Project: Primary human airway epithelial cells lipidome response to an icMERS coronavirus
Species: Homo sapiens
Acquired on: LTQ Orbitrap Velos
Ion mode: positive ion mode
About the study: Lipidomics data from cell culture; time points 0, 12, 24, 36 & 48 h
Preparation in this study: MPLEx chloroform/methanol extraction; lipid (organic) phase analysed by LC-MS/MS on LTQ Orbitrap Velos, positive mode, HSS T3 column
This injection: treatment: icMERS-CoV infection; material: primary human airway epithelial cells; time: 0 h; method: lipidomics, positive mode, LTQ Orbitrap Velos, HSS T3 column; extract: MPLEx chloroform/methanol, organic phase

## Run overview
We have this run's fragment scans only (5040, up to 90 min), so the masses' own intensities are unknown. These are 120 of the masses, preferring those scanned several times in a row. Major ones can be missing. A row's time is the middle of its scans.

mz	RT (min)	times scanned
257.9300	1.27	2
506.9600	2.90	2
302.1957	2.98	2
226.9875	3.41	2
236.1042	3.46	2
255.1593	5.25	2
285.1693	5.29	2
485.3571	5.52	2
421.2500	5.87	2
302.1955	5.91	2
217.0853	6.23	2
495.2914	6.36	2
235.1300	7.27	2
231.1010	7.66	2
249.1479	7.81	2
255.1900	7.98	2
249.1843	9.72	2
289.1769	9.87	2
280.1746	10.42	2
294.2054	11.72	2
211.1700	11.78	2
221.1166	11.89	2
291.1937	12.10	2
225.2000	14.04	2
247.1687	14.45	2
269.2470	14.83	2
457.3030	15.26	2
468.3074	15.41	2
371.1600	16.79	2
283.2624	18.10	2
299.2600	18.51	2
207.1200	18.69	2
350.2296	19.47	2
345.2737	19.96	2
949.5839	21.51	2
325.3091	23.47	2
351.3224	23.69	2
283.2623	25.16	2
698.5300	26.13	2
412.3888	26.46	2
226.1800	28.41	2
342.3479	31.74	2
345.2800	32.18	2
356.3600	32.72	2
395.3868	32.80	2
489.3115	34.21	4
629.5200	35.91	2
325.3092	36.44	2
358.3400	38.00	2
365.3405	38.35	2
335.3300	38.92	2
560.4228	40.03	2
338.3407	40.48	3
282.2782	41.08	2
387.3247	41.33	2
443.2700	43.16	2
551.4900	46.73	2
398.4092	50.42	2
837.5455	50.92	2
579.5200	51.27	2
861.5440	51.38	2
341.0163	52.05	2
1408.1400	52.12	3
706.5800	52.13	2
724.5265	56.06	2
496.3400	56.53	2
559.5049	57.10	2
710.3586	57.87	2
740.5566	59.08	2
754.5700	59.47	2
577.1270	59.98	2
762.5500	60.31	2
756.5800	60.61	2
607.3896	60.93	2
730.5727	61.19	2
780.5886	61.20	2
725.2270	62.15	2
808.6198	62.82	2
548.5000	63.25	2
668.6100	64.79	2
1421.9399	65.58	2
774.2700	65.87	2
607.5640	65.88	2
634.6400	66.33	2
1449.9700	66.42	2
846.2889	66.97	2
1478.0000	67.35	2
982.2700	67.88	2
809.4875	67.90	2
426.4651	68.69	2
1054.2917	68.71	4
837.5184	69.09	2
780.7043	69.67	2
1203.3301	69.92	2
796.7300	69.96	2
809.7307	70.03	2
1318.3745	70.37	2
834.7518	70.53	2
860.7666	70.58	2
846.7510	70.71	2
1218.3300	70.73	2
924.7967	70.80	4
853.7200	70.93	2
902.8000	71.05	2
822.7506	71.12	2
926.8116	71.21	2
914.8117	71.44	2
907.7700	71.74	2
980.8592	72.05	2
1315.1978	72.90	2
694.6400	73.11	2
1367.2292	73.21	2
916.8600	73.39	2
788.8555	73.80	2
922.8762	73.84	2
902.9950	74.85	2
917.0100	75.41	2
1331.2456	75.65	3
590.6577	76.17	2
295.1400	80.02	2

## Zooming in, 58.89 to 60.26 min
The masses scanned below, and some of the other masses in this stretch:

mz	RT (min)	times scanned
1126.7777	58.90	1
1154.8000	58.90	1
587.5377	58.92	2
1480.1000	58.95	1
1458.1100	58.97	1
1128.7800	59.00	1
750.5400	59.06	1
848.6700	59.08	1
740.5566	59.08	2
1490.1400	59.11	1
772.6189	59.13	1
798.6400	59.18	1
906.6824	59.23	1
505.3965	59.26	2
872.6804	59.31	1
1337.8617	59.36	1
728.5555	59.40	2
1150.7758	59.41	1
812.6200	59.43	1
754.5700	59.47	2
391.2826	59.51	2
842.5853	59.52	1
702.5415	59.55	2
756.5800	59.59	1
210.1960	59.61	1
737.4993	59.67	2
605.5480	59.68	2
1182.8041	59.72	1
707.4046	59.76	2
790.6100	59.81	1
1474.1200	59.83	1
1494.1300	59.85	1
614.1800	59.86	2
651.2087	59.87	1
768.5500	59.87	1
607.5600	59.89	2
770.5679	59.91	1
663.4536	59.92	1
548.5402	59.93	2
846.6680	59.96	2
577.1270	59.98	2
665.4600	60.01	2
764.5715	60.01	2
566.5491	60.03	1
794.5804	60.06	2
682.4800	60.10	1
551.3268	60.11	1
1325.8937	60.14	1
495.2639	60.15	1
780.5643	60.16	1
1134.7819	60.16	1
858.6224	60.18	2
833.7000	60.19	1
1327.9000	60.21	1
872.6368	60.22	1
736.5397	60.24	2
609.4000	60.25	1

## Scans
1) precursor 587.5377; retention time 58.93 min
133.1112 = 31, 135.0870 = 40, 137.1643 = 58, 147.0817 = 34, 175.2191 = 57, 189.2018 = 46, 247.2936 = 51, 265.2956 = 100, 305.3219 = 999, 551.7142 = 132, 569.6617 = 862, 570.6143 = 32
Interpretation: Tentative composition C39H71O3+. A better scan would help confirm this. Some main peaks are unassigned, so the spectrum may be mixed.

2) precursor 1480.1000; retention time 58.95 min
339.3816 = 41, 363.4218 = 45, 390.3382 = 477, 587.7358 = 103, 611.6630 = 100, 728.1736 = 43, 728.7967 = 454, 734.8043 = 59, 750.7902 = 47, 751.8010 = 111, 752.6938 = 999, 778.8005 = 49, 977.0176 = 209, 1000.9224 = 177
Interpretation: Tentative composition C84H157N2O14P2+. Another ion of the same compound would help confirm this. Some main peaks are unassigned, so the spectrum may be mixed.

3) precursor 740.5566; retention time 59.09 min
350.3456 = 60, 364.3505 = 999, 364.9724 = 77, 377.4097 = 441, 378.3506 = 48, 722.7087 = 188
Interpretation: Composition C42H79NO7P+; not identified further. A better scan would help confirm this. Some main peaks are unassigned, so the spectrum may be mixed.

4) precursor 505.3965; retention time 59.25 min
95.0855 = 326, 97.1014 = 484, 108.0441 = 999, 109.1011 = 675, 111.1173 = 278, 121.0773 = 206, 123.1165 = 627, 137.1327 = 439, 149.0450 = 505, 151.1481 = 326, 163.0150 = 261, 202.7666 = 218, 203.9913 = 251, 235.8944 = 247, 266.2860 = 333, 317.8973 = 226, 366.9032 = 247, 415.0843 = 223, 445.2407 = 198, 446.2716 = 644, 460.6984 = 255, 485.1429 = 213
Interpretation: Small ions: 151.1481 C11H19+, 137.1327 C10H17+, 123.1165 C9H15+, 111.1173 C8H15+, 109.1011 C8H13+, 108.0441 C6H6NO+, 97.1014 C7H13+, 95.0855 C7H11+.

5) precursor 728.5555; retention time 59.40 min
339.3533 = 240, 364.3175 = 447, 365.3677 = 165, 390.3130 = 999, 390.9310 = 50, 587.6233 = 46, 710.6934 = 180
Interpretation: Composition C41H79NO7P+; not identified further. A better scan would help confirm this.

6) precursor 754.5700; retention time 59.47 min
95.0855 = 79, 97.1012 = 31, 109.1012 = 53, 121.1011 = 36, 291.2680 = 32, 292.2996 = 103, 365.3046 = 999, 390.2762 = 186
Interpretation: Composition C43H81NO7P+; not identified further. Class: Glycerophospholipids.
Peak formulas, by exact mass:
390.2762 C20H41NO4P+
365.3046 C23H41O3+
292.2996 C20H38N+
109.1012 C8H13+
95.0855 C7H11+

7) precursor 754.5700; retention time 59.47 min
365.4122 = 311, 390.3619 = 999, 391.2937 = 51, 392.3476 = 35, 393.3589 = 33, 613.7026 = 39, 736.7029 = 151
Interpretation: Composition C43H81NO7P+; not identified further. Class: Glycerophospholipids. A better scan would help confirm this.
Peak formulas, by exact mass:
365.4122 C26H53+

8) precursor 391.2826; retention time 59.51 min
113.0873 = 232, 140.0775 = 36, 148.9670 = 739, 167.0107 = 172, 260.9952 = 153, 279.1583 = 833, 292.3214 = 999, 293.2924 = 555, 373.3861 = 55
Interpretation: Tentative composition C24H39O4+.

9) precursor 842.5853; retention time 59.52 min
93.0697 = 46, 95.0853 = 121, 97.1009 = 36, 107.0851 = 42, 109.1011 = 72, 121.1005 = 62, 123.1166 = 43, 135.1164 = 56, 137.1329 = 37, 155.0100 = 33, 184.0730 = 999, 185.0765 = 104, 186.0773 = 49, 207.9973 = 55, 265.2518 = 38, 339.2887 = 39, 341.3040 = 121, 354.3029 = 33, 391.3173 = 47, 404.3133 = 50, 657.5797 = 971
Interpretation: [M+H]+ of PS 40:3, C46H84NO10P (rule-based lipid annotation).
Peak formulas, by exact mass:
657.5797 C43H77O4+
341.3040 C21H41O3+
135.1164 C10H15+
123.1166 C9H15+
121.1005 C9H13+
109.1011 C8H13+
107.0851 C8H11+
95.0853 C7H11+
93.0697 C7H9+

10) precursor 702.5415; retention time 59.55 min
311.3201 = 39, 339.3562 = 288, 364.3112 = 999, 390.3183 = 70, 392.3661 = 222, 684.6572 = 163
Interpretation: Likely formula C39H76NO7P ([M+H]+, ion C39H77NO7P+). Class: Glycerophospholipids. A better scan would help confirm this.

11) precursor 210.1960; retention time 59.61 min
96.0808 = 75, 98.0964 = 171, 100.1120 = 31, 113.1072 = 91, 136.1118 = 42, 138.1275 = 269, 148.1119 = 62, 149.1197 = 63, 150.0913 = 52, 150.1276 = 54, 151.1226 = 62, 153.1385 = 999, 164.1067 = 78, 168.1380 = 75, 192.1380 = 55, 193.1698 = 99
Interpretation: Likely formula C12H23N3 ([M+H]+, ion C12H24N3+).
Peak formulas, by exact mass:
193.1698 C12H21N2+ (NH3 lost)
153.1385 C9H17N2+ (C3H7N lost)
151.1226 C9H15N2+ (C3H9N lost)
150.1276 C10H16N+ (C2H8N2 lost)
138.1275 C9H16N+ (C3H8N2 lost)
136.1118 C9H14N+ (C3H10N2 lost)
113.1072 C6H13N2+ (C6H11N lost)
98.0964 C6H12N+
96.0808 C6H10N+

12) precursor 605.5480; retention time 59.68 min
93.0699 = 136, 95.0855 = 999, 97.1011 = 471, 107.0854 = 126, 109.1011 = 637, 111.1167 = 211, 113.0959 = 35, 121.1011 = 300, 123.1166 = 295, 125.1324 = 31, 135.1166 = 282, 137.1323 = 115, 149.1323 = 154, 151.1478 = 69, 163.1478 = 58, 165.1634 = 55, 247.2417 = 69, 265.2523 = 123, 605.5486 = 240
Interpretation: Likely formula C39H74O5 ([M+H-H2O]+, ion C39H73O4+). Class: Glycerolipids.
Peak formulas, by exact mass:
605.5486 precursor
265.2523 C18H33O+
247.2417 C18H31+
165.1634 C12H21+
163.1478 C12H19+
151.1478 C11H19+
149.1323 C11H17+
137.1323 C10H17+
135.1166 C10H15+
123.1166 C9H15+
121.1011 C9H13+
111.1167 C8H15+
109.1011 C8H13+
107.0854 C8H11+
97.1011 C7H13+
95.0855 C7H11+
93.0699 C7H9+

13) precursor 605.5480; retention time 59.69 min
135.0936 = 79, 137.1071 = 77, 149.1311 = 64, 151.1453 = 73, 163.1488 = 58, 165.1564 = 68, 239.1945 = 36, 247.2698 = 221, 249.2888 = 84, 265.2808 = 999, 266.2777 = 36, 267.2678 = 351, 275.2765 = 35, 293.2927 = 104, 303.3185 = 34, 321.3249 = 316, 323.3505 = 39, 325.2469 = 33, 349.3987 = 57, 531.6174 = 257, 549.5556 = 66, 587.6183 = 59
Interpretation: Tentative composition C39H73O4+.

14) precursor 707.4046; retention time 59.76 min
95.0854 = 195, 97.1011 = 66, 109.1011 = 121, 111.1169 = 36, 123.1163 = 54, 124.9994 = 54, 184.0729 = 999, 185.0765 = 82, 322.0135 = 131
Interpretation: Small ions: 123.1163 C9H15+, 109.1011 C8H13+, 97.1011 C7H13+, 95.0854 C7H11+.

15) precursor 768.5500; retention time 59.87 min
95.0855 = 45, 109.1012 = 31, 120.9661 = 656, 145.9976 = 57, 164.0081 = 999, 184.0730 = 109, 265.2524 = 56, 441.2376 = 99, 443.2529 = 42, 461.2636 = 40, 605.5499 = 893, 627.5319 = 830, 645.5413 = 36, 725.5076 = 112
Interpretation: Composition C41H80NNaO8P+; not identified further. Class: Glycerophospholipids.
Peak formulas, by exact mass:
725.5076 C39H75NaO8P+ (C2H5N lost)
627.5319 C39H72NaO4+
605.5499 C39H73O4+
443.2529 C21H41NaO6P+
441.2376 C21H39NaO6P+
265.2524 C18H33O+
164.0081 C2H8NNaO4P+
145.9976 C2H6NNaO3P+
95.0855 C7H11+

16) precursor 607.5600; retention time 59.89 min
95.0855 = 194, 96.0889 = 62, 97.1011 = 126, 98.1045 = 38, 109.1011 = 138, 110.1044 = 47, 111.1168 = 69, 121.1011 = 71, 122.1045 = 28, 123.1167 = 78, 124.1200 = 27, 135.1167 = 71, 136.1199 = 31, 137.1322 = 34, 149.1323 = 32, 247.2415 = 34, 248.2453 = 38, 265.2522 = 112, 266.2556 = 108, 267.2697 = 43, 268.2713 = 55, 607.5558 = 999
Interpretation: Small ions: 149.1323 C11H17+, 137.1322 C10H17+, 135.1167 C10H15+, 123.1167 C9H15+, 121.1011 C9H13+, 111.1168 C8H15+, 109.1011 C8H13+, 97.1011 C7H13+, 95.0855 C7H11+.

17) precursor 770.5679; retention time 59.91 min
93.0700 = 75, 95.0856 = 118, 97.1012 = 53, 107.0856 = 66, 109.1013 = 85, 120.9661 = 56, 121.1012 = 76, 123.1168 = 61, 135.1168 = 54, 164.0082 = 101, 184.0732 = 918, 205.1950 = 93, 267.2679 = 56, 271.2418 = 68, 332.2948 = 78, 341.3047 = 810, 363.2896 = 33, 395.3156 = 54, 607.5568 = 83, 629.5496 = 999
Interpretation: Composition C43H81NO8P+; not identified further. Class: Glycerophospholipids.
Peak formulas, by exact mass:
629.5496 C41H73O4+
395.3156 C24H43O4+
341.3047 C21H41O3+
332.2948 C22H38NO+
271.2418 C20H31+
267.2679 C18H35O+
205.1950 C15H25+
184.0732 C5H15NO4P+
135.1168 C10H15+
123.1168 C9H15+
121.1012 C9H13+
109.1013 C8H13+
107.0856 C8H11+
97.1012 C7H13+
95.0856 C7H11+
93.0700 C7H9+

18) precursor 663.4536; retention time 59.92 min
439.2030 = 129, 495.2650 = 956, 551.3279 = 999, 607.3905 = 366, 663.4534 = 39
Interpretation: Likely Tris(2,4-di-tert-butylphenyl)phosphate, CC(C)(C)c1ccc(OP(=O)(Oc2ccc(C(C)(C)C)cc2C(C)(C)C)Oc2ccc(C(C)(C)C)cc2C(C)(C)C)c(C(C)(C)C)c1 (C42H63O4P, [M+H]+). Class: Organic phosphoric acids and derivatives.
Candidates for C42H63O4P [M+H]+, with the chance of each:
Tris(2,4-di-tert-butylphenyl)phosphate, CC(C)(C)c1ccc(OP(=O)(Oc2ccc(C(C)(C)C)cc2C(C)(C)C)Oc2ccc(C(C)(C)C)cc2C(C)(C)C)c(C(C)(C)C)c1 0.80
tris(3,5-ditert-butylphenyl) phosphate, CC(C)(C)c1cc(OP(=O)(Oc2cc(C(C)(C)C)cc(C(C)(C)C)c2)Oc2cc(C(C)(C)C)cc(C(C)(C)C)c2)cc(C(C)(C)C)c1 0.04
not listed 0.16
Peak formulas, by exact mass:
663.4534 precursor
607.3905 C38H56O4P+ (C4H8 lost)
551.3279 C34H48O4P+
495.2650 C30H40O4P+
439.2030 C26H32O4P+

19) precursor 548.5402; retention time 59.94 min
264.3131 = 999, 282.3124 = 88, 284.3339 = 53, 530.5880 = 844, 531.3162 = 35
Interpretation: Composition C36H70NO2+; not identified further. A better scan would help confirm this. Some main peaks are unassigned, so the spectrum may be mixed.

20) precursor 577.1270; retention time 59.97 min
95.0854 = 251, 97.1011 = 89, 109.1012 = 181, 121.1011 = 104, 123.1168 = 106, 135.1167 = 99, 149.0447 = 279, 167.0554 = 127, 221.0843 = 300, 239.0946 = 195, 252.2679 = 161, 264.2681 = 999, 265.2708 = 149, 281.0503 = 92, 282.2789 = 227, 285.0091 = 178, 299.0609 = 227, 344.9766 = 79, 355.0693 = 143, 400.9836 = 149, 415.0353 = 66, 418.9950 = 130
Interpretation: Small ions: 135.1167 C10H15+, 123.1168 C9H15+, 121.1011 C9H13+, 109.1012 C8H13+, 97.1011 C7H13+, 95.0854 C7H11+.

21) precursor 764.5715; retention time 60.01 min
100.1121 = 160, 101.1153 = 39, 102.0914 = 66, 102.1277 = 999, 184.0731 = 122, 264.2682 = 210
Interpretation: Small ions: 102.1277 C6H16N+, 102.0914 C5H12NO+, 100.1121 C6H14N+.

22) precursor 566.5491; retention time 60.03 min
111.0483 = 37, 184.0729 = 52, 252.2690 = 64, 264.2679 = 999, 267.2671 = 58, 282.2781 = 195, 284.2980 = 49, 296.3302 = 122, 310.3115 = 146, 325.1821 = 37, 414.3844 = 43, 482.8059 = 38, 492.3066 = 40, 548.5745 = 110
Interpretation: Level 3: Cer 18:1;O2/18:0 | C36H71NO3 | [M+H]+. Double-bond positions are not determined.
Peak formulas, by exact mass:
296.3302 C20H42N+
282.2781 C18H36NO+
267.2671 C18H35O+
264.2679 C18H34N+
252.2690 C17H34N+

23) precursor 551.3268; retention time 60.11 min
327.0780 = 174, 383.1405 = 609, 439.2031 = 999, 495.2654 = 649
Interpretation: Tentatively bis(2,4-ditert-butylphenyl) phenyl phosphate, CC(C)(C)c1ccc(OP(=O)(Oc2ccccc2)Oc2ccc(C(C)(C)C)cc2C(C)(C)C)c(C(C)(C)C)c1 or a related isomer (C34H47O4P, [M+H]+). Class: Organic phosphoric acids and derivatives.
Candidates for C34H47O4P [M+H]+, with the chance of each:
bis(2,4-ditert-butylphenyl) phenyl phosphate, CC(C)(C)c1ccc(OP(=O)(Oc2ccccc2)Oc2ccc(C(C)(C)C)cc2C(C)(C)C)c(C(C)(C)C)c1 0.40
not listed 0.60
Peak formulas, by exact mass:
495.2654 C30H40O4P+ (C4H8 lost)
439.2031 C26H32O4P+
383.1405 C22H24O4P+
327.0780 C18H16O4P+

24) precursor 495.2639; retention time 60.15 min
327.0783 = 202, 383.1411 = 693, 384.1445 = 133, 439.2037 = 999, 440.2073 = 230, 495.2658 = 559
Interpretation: Composition C30H40O4P+; not identified further. Class: Organic phosphoric acids and derivatives.
Peak formulas, by exact mass:
495.2658 precursor
439.2037 C26H32O4P+ (C4H8 lost)
383.1411 C22H24O4P+
327.0783 C18H16O4P+

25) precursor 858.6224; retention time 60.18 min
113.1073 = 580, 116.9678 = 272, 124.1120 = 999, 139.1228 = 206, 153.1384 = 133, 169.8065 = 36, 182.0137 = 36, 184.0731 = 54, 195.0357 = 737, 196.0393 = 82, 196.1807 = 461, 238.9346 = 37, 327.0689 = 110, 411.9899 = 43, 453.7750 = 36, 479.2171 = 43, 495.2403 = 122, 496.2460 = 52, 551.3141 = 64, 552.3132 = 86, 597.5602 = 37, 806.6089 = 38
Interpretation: Small ions: 153.1384 C9H17N2+, 139.1228 C8H15N2+, 124.1120 C8H14N+, 113.1073 C6H13N2+.

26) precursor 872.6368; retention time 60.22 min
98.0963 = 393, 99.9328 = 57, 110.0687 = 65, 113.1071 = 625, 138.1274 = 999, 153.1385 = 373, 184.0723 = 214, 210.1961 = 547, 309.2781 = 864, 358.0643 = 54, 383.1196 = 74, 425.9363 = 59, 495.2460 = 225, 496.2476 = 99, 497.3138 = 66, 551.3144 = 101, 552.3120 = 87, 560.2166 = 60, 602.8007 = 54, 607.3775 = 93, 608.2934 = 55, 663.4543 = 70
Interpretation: Small ions: 153.1385 C9H17N2+, 138.1274 C9H16N+, 113.1071 C6H13N2+, 98.0963 C6H12N+.

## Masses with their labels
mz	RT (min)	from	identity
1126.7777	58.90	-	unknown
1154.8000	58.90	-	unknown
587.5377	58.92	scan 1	tentatively C39H71O3+ (the spectrum may be mixed)
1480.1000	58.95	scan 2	tentatively C84H157N2O14P2+ (the spectrum may be mixed)
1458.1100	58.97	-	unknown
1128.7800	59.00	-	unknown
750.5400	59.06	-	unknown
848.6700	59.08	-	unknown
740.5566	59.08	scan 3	probably C42H79NO7P+ (the spectrum may be mixed)
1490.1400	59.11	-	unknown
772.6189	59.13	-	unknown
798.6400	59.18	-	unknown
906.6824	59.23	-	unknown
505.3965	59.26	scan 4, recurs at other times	unknown (perhaps background, or a peak's tail)
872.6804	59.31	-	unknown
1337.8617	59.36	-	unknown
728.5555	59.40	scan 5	probably C41H79NO7P+
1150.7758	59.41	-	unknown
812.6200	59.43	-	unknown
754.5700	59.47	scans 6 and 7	C43H81NO7P+
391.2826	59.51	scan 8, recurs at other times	tentatively C24H39O4+ (perhaps background, or a peak's tail)
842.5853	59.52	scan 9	PS 40:3, C46H84NO10P [M+H]+
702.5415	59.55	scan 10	probably C39H76NO7P [M+H]+
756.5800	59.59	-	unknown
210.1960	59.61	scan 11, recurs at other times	probably C12H23N3 [M+H]+ (perhaps background, or a peak's tail)
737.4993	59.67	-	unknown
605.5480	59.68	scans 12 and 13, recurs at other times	probably C39H74O5 [M+H-H2O]+ (perhaps background, or a peak's tail)
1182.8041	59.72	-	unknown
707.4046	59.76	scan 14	unknown
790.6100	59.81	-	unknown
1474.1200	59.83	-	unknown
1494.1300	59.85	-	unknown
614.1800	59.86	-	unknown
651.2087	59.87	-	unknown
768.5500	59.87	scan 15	C41H80NNaO8P+
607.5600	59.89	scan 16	unknown
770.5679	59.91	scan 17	C43H81NO8P+
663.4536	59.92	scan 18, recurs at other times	likely Tris(2,4-di-tert-butylphenyl)phosphate, C42H63O4P [M+H]+, usually a lab contaminant (perhaps background, or a peak's tail)
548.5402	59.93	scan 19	probably C36H70NO2+ (the spectrum may be mixed)
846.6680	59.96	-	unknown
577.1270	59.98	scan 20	unknown
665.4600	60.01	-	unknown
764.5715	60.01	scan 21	unknown
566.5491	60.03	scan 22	Cer 18:1;O2/18:0, C36H71NO3 [M+H]+
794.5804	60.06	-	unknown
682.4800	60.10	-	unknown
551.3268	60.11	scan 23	tentatively bis(2,4-ditert-butylphenyl) phenyl phosphate or an isomer, C34H47O4P [M+H]+, usually a lab contaminant
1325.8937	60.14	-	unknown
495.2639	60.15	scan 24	C30H40O4P+
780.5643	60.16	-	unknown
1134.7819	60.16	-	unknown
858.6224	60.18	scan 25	unknown
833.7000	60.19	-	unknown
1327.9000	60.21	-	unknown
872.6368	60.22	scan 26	unknown
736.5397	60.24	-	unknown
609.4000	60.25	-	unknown